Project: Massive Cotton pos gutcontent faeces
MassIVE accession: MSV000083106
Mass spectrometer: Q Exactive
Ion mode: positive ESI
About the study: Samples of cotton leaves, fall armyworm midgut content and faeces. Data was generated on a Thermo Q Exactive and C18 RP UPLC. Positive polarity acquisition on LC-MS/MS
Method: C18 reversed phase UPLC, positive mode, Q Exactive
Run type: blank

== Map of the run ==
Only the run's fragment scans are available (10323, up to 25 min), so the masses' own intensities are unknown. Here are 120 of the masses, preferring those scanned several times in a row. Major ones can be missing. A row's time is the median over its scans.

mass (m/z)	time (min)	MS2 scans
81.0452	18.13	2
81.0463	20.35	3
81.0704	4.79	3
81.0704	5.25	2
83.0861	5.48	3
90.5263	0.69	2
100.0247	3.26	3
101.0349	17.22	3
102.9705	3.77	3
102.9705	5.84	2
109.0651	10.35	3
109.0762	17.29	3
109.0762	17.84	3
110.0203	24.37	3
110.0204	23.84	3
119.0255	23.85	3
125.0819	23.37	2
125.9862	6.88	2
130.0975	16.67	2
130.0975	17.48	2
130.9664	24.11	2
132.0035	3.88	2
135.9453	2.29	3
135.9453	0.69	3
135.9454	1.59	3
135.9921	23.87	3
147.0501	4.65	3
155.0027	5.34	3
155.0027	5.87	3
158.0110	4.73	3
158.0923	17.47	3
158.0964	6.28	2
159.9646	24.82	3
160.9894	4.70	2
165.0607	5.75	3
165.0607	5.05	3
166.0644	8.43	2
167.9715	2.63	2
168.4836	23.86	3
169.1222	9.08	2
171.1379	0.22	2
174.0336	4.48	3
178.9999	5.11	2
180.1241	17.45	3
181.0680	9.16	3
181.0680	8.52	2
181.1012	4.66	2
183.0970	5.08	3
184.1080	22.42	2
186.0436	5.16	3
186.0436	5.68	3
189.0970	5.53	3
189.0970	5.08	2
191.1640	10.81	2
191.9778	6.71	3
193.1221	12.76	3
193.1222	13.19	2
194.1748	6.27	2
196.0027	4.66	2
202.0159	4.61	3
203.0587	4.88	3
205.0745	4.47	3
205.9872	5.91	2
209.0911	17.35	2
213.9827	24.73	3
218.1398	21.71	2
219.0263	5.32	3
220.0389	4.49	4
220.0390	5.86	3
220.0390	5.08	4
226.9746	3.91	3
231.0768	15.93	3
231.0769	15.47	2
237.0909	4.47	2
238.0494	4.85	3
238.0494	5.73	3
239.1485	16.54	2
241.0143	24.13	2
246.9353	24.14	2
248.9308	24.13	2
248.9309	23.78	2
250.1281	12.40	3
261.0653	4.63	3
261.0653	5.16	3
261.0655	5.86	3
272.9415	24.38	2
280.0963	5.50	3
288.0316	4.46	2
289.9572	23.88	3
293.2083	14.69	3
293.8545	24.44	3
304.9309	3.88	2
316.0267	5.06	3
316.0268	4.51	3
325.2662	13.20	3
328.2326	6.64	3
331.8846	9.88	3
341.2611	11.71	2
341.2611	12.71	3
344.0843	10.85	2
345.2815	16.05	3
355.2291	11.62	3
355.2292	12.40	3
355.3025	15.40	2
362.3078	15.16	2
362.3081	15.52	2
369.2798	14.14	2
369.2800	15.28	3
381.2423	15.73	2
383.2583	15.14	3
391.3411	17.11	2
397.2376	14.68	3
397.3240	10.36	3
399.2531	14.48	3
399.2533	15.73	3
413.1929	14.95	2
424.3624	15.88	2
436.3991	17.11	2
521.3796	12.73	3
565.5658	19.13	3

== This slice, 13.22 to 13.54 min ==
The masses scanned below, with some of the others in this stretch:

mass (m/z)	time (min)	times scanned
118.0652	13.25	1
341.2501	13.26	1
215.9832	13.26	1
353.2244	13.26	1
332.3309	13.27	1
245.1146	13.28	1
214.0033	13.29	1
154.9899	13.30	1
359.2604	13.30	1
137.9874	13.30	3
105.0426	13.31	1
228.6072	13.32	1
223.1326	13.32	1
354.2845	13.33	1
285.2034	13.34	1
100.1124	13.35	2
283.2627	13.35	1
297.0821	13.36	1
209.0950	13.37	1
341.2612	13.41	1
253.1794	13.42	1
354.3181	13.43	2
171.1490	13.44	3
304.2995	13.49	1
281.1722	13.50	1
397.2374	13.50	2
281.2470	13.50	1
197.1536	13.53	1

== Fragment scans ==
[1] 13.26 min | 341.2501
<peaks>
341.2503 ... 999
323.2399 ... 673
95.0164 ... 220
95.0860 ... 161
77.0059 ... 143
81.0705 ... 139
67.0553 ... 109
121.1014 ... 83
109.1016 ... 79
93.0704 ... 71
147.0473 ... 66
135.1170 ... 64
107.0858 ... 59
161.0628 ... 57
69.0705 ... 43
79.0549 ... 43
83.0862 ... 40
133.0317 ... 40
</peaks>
Ion formula probably C20H37O2S+. A better scan would help confirm this. (p = 0.75).
Assigned peaks: 341.2503: C20H37O2S+ precursor; 161.0628: C7H13O2S+; 147.0473: C6H11O2S+; 135.1170: C10H15+; 133.0317: C5H9O2S+; 121.1014: C9H13+; 109.1016: C8H13+; 107.0858: C8H11+; 95.0860: C7H11+; 95.0164: C2H7O2S+; 93.0704: C7H9+; 83.0862: C6H11+; 81.0705: C6H9+; 79.0549: C6H7+; 77.0059: C2H5OS+; 69.0705: C5H9+; 67.0553: C5H7+

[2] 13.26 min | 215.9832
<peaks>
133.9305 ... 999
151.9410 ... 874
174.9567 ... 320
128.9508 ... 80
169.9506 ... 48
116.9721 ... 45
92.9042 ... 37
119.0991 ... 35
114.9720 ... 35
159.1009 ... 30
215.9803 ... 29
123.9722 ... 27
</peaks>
Reads as inorganic or metal-containing ion. (p = 0.80)

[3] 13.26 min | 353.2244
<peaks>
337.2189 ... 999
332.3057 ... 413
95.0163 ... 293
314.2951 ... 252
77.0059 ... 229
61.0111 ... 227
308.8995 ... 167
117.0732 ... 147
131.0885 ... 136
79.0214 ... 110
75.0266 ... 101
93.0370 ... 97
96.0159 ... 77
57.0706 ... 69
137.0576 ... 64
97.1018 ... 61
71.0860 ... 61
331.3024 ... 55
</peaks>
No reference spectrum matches. No formula scored well. Fragments with one fitting formula: 97.1018 C7H13+, 71.0860 C5H11+, 57.0706 C4H9+.

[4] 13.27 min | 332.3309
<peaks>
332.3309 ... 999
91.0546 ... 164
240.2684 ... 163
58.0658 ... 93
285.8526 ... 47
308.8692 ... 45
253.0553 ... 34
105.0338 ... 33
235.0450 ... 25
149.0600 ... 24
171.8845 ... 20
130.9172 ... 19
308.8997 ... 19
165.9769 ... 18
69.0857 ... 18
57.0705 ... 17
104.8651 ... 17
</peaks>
[M]+ of C23H42N: Benzyl-dimethyl-tetradecylammonium, CCCCCCCCCCCCCC[N+](C)(C)Cc1ccccc1, or an isomer much like it. (p = 0.95).
Assigned peaks: 332.3309: C23H42N+ precursor; 240.2684: C16H34N+ (loss of C7H8); 91.0546: C7H7+; 58.0658: C3H8N+; 57.0705: C4H9+

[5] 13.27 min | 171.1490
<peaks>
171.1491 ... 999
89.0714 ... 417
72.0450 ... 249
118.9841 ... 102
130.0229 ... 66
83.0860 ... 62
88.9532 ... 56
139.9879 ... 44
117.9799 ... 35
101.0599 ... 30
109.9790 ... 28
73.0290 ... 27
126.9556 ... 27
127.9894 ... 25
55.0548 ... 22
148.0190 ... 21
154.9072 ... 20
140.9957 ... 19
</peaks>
Tentatively 3-Cyclohexyl-1,1-dimethylurea, CN(C)C(=O)NC1CCCCC1 (C9H18N2O, [M+H]+). (p = 0.69).
Candidates for C9H18N2O [M+H]+, with the chance of each: 3-Cyclohexyl-1,1-dimethylurea, CN(C)C(=O)NC1CCCCC1, p=69%; something else, p=31%
Assigned peaks: 171.1491: C9H19N2O+ precursor; 89.0714: C3H9N2O+ (loss of C6H10); 83.0860: C6H11+ (loss of C3H8N2O); 72.0450: C3H6NO+ (loss of C6H13N); 55.0548: C4H7+

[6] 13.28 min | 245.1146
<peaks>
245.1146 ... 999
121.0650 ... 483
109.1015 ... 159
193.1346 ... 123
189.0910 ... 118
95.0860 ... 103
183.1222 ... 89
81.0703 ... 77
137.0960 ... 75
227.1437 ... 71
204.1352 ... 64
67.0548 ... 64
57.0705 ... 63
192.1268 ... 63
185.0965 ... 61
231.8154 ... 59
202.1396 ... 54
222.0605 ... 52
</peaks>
Ion formula probably C13H18NaO3+. (p = 0.57).
Assigned peaks: 245.1146: C13H18NaO3+ precursor; 189.0910: C12H13O2+; 185.0965: C13H13O+; 137.0960: C9H13O+; 121.0650: C8H9O+; 109.1015: C8H13+; 95.0860: C7H11+; 81.0703: C6H9+; 67.0548: C5H7+; 57.0705: C4H9+

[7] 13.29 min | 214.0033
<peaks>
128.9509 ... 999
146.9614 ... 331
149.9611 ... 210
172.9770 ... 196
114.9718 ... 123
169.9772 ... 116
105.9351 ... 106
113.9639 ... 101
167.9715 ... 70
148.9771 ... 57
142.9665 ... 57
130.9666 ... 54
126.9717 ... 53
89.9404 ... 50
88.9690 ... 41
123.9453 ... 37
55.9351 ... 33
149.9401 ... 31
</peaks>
Reads as inorganic or metal-containing ion. (p = 0.80)

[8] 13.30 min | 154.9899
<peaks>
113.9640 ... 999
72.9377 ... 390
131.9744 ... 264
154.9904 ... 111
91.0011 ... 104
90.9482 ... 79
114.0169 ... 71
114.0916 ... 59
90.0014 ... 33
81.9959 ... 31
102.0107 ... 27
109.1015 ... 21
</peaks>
Reads as iron adduct ion (FeC4H7N2O+). (p = 0.86)

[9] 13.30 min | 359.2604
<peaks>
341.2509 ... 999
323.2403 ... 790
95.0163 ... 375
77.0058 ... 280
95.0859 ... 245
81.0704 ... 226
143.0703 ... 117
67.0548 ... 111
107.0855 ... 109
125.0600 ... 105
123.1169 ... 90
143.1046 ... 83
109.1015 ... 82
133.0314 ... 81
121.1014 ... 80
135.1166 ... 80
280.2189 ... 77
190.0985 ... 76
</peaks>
Precursor ion composition C20H39O3S+; no structure assigned.
Assigned peaks: 341.2509: C20H37O2S+ (loss of H2O); 323.2403: C20H35OS+ (loss of 2 H2O); 143.0703: C7H11O3+; 135.1166: C10H15+; 133.0314: C5H9O2S+; 125.0600: C7H9O2+; 123.1169: C9H15+; 121.1014: C9H13+; 109.1015: C8H13+; 107.0855: C8H11+; 95.0859: C7H11+; 95.0163: C2H7O2S+; 81.0704: C6H9+; 77.0058: C2H5OS+; 67.0548: C5H7+

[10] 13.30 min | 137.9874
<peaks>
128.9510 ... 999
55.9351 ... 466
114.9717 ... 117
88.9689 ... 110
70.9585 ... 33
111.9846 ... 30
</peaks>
Reads as inorganic or metal-containing ion. (p = 0.80)

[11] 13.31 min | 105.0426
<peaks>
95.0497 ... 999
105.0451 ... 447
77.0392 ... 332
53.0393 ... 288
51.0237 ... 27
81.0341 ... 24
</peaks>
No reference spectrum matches. No formula scored well. Fragments with one fitting formula: 53.0393 C4H5+.

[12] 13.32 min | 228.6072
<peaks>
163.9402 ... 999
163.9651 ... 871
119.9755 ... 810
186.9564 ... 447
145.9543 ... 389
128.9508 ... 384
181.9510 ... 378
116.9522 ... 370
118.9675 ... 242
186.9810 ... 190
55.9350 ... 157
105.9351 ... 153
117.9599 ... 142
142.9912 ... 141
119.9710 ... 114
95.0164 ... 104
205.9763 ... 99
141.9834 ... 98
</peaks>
Reads as inorganic or metal-containing ion. (p = 0.80)

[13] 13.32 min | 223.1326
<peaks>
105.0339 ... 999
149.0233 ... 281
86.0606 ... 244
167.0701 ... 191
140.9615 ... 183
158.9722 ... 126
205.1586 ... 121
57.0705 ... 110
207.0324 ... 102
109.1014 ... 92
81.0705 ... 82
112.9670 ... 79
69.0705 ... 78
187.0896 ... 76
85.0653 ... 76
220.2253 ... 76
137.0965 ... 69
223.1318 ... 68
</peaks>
Ion C13H19O3+, likely [M+H]+ of C13H18O3; structure open. (p = 0.80).
Candidates for C13H18O3 [M+H]+, with the chance of each: 2-butoxyethyl benzoate, CCCCOCCOC(=O)c1ccccc1, p=35%; something else, p=65%
Assigned peaks: 223.1318: C13H19O3+ precursor; 167.0701: C9H11O3+ (loss of C4H8); 137.0965: C9H13O+ (loss of C4H6O2); 109.1014: C8H13+; 105.0339: C7H5O+; 85.0653: C5H9O+; 81.0705: C6H9+; 69.0705: C5H9+; 57.0705: C4H9+

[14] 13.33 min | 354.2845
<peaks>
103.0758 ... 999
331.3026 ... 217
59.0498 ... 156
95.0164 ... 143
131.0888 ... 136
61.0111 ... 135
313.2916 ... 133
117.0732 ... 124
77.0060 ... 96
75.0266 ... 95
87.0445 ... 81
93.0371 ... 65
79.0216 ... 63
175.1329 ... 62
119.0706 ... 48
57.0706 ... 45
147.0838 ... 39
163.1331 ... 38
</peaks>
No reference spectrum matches. No formula scored well. Fragments with one fitting formula: 103.0758 C5H11O2+, 87.0445 C4H7O2+, 59.0498 C3H7O+.

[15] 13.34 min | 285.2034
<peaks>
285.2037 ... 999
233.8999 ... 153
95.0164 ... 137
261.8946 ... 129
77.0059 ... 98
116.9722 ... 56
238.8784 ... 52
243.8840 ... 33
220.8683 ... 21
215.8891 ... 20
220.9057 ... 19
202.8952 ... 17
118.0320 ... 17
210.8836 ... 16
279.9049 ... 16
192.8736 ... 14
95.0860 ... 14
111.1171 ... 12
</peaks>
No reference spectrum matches. No formula scored well.

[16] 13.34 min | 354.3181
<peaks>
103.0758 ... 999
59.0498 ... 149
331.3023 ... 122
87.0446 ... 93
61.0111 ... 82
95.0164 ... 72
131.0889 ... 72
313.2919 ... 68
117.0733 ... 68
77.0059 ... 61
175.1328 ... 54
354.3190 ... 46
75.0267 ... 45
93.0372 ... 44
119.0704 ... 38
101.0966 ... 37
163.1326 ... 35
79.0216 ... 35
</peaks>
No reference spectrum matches. No formula scored well. Fragments with one fitting formula: 103.0758 C5H11O2+, 87.0446 C4H7O2+, 59.0498 C3H7O+.

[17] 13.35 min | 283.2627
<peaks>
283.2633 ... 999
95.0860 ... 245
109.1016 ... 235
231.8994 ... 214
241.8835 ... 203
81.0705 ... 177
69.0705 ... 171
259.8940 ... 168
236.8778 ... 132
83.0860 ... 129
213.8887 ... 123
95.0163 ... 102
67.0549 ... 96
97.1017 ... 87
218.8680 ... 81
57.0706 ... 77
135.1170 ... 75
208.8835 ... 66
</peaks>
Ion formula probably C18H35O2+. (p = 0.76).
Assigned peaks: 283.2633: C18H35O2+ precursor; 135.1170: C10H15+; 109.1016: C8H13+; 97.1017: C7H13+; 95.0860: C7H11+; 83.0860: C6H11+; 81.0705: C6H9+; 69.0705: C5H9+; 67.0549: C5H7+; 57.0706: C4H9+

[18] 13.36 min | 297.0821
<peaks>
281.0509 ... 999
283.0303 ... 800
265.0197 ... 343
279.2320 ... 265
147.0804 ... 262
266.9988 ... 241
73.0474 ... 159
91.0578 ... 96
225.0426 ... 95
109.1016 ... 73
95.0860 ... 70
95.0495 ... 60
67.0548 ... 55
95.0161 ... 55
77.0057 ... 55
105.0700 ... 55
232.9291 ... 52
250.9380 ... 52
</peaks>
Reads as siloxane background ion. (p = 0.95)

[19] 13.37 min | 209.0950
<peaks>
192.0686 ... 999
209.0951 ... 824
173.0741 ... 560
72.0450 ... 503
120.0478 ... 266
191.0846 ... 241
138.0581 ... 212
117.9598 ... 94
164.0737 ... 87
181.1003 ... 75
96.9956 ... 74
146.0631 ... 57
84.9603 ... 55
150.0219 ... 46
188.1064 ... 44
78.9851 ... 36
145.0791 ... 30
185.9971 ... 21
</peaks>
Ion formula probably C7H17N2O3S+. This spectrum alone may not be enough to confirm it. (p = 0.84).
Assigned peaks: 209.0951: C7H17N2O3S+ precursor; 192.0686: C7H14NO3S+ (loss of NH3); 191.0846: C7H15N2O2S+ (loss of H2O); 181.1003: C6H17N2O2S+ (loss of CO); 173.0741: C7H13N2OS+ (loss of 2 H2O); 164.0737: C6H14NO2S+ (loss of CH3NO); 150.0219: C4H8NO3S+ (loss of C3H9N); 146.0631: C6H12NOS+ (loss of CH5NO2); 138.0581: C4H12NO2S+ (loss of C3H5NO); 120.0478: C4H10NOS+ (loss of C3H7NO2); 96.9956: CH5O3S+; 72.0450: C3H6NO+

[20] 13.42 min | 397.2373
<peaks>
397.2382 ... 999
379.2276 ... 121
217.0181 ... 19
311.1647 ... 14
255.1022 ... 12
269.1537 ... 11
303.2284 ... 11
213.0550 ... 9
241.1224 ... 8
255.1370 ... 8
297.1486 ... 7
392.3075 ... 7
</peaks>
Ion formula probably C25H33O4+. (p = 0.87).
Assigned peaks: 397.2382: C25H33O4+ precursor; 379.2276: C25H31O3+ (loss of H2O); 311.1647: C20H23O3+ (loss of C5H10O); 297.1486: C19H21O3+; 269.1537: C18H21O2+; 255.1022: C16H15O3+; 241.1224: C16H17O2+; 213.0550: C13H9O3+

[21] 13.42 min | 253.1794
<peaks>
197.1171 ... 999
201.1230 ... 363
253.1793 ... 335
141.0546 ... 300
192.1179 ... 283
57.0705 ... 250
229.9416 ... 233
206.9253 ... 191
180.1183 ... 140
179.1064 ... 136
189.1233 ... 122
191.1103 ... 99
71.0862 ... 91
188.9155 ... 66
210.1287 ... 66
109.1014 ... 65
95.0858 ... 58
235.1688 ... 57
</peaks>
The ion is C15H25O3+. (p = 0.99).
Assigned peaks: 253.1793: C15H25O3+ precursor; 197.1171: C11H17O3+ (loss of C4H8); 179.1064: C11H15O2+ (loss of C4H10O); 141.0546: C7H9O3+; 109.1014: C8H13+; 95.0858: C7H11+; 71.0862: C5H11+; 57.0705: C4H9+

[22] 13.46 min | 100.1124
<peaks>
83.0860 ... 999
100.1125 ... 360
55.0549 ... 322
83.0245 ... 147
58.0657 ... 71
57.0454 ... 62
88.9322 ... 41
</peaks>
The ion is C6H14N+. (p = 0.92).
Assigned peaks: 100.1125: C6H14N+ precursor; 83.0860: C6H11+ (loss of NH3); 58.0657: C3H8N+ (loss of C3H6); 55.0549: C4H7+ (loss of C2H7N)

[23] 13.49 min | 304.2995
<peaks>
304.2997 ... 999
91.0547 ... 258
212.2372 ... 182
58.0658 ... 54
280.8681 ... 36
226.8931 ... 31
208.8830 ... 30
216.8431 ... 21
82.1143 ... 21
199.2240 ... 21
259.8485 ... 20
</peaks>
[M]+ of C21H38N: Benzododecinium, CCCCCCCCCCCC[N+](C)(C)Cc1ccccc1, or an isomer much like it. (p = 0.93).
Assigned peaks: 304.2997: C21H38N+ precursor; 212.2372: C14H30N+ (loss of C7H8); 91.0547: C7H7+; 58.0658: C3H8N+

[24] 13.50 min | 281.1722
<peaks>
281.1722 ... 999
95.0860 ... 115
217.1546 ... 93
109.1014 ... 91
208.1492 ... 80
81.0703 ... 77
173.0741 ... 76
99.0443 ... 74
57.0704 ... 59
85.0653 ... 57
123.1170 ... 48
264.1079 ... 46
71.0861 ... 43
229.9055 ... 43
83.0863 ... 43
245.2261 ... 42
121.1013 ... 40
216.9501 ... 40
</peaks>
Ion formula probably C14H26NaO4+. (p = 0.68).
Candidates for C14H26O4 [M+Na]+, with the chance of each: Tetradecanedioic acid, O=C(O)CCCCCCCCCCCCC(=O)O, p=26%; something else, p=74%
Assigned peaks: 281.1722: C14H26NaO4+ precursor; 123.1170: C9H15+; 121.1013: C9H13+; 109.1014: C8H13+; 99.0443: C5H7O2+; 95.0860: C7H11+; 85.0653: C5H9O+; 83.0863: C6H11+; 81.0703: C6H9+; 71.0861: C5H11+; 57.0704: C4H9+

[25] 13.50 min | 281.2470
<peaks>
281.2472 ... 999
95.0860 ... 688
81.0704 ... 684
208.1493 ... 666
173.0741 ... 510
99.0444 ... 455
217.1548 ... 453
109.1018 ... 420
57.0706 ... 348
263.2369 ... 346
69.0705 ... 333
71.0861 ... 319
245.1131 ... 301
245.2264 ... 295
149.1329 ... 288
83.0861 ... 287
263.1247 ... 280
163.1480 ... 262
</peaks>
The ion is C18H33O2+. (p = 1.00).
Assigned peaks: 281.2472: C18H33O2+ precursor; 263.2369: C18H31O+ (loss of H2O); 245.2264: C18H29+ (loss of 2 H2O); 163.1480: C12H19+; 149.1329: C11H17+; 109.1018: C8H13+; 99.0444: C5H7O2+; 95.0860: C7H11+; 83.0861: C6H11+; 81.0704: C6H9+; 71.0861: C5H11+; 69.0705: C5H9+; 57.0706: C4H9+

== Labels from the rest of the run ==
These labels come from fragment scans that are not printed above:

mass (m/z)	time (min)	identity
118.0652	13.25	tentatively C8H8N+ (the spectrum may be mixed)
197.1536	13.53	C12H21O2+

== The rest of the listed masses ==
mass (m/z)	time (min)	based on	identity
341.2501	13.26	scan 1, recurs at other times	tentatively C20H37O2S+ (perhaps background, or a peak's tail)
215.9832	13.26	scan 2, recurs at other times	probably an inorganic or metal-containing ion (perhaps background, or a peak's tail)
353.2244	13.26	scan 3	unknown
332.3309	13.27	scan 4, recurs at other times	Benzyl-dimethyl-tetradecylammonium or an isomer, C23H42N [M]+, usually a lab contaminant (perhaps background, or a peak's tail)
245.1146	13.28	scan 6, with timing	probably [M+Na]+ of the molecule that gives 223.1326 (C13H18O3)
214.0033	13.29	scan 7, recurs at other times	probably an inorganic or metal-containing ion (perhaps background, or a peak's tail)
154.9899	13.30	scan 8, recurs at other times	probably an iron adduct ion (perhaps background, or a peak's tail)
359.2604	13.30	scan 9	C20H39O3S+
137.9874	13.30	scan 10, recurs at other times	probably an inorganic or metal-containing ion (perhaps background, or a peak's tail)
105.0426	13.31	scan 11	unknown
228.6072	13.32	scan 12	probably an inorganic or metal-containing ion
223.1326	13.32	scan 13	probably C13H18O3 [M+H]+
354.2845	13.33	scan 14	unknown
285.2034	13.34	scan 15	unknown
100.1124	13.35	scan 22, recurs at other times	C6H14N+ (perhaps background, or a peak's tail)
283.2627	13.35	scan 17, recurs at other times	tentatively C18H35O2+ (perhaps background, or a peak's tail)
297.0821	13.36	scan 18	probably a siloxane background ion
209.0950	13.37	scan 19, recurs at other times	tentatively C7H17N2O3S+ (perhaps background, or a peak's tail)
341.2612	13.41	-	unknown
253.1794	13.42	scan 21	C15H25O3+
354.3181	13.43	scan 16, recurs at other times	unknown (perhaps background, or a peak's tail)
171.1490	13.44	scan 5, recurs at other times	tentatively 3-Cyclohexyl-1,1-dimethylurea, C9H18N2O [M+H]+ (perhaps background, or a peak's tail)
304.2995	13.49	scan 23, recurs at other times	Benzododecinium or an isomer, C21H38N [M]+, usually a lab contaminant (perhaps background, or a peak's tail)
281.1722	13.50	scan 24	tentatively C14H26NaO4+
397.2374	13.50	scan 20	tentatively C25H33O4+
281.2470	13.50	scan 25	C18H33O2+

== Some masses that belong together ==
- At 13.32 min, 2 masses probably come from one molecule, C13H18O3: 223.1326 [M+H]+ and 245.1146 [M+Na]+.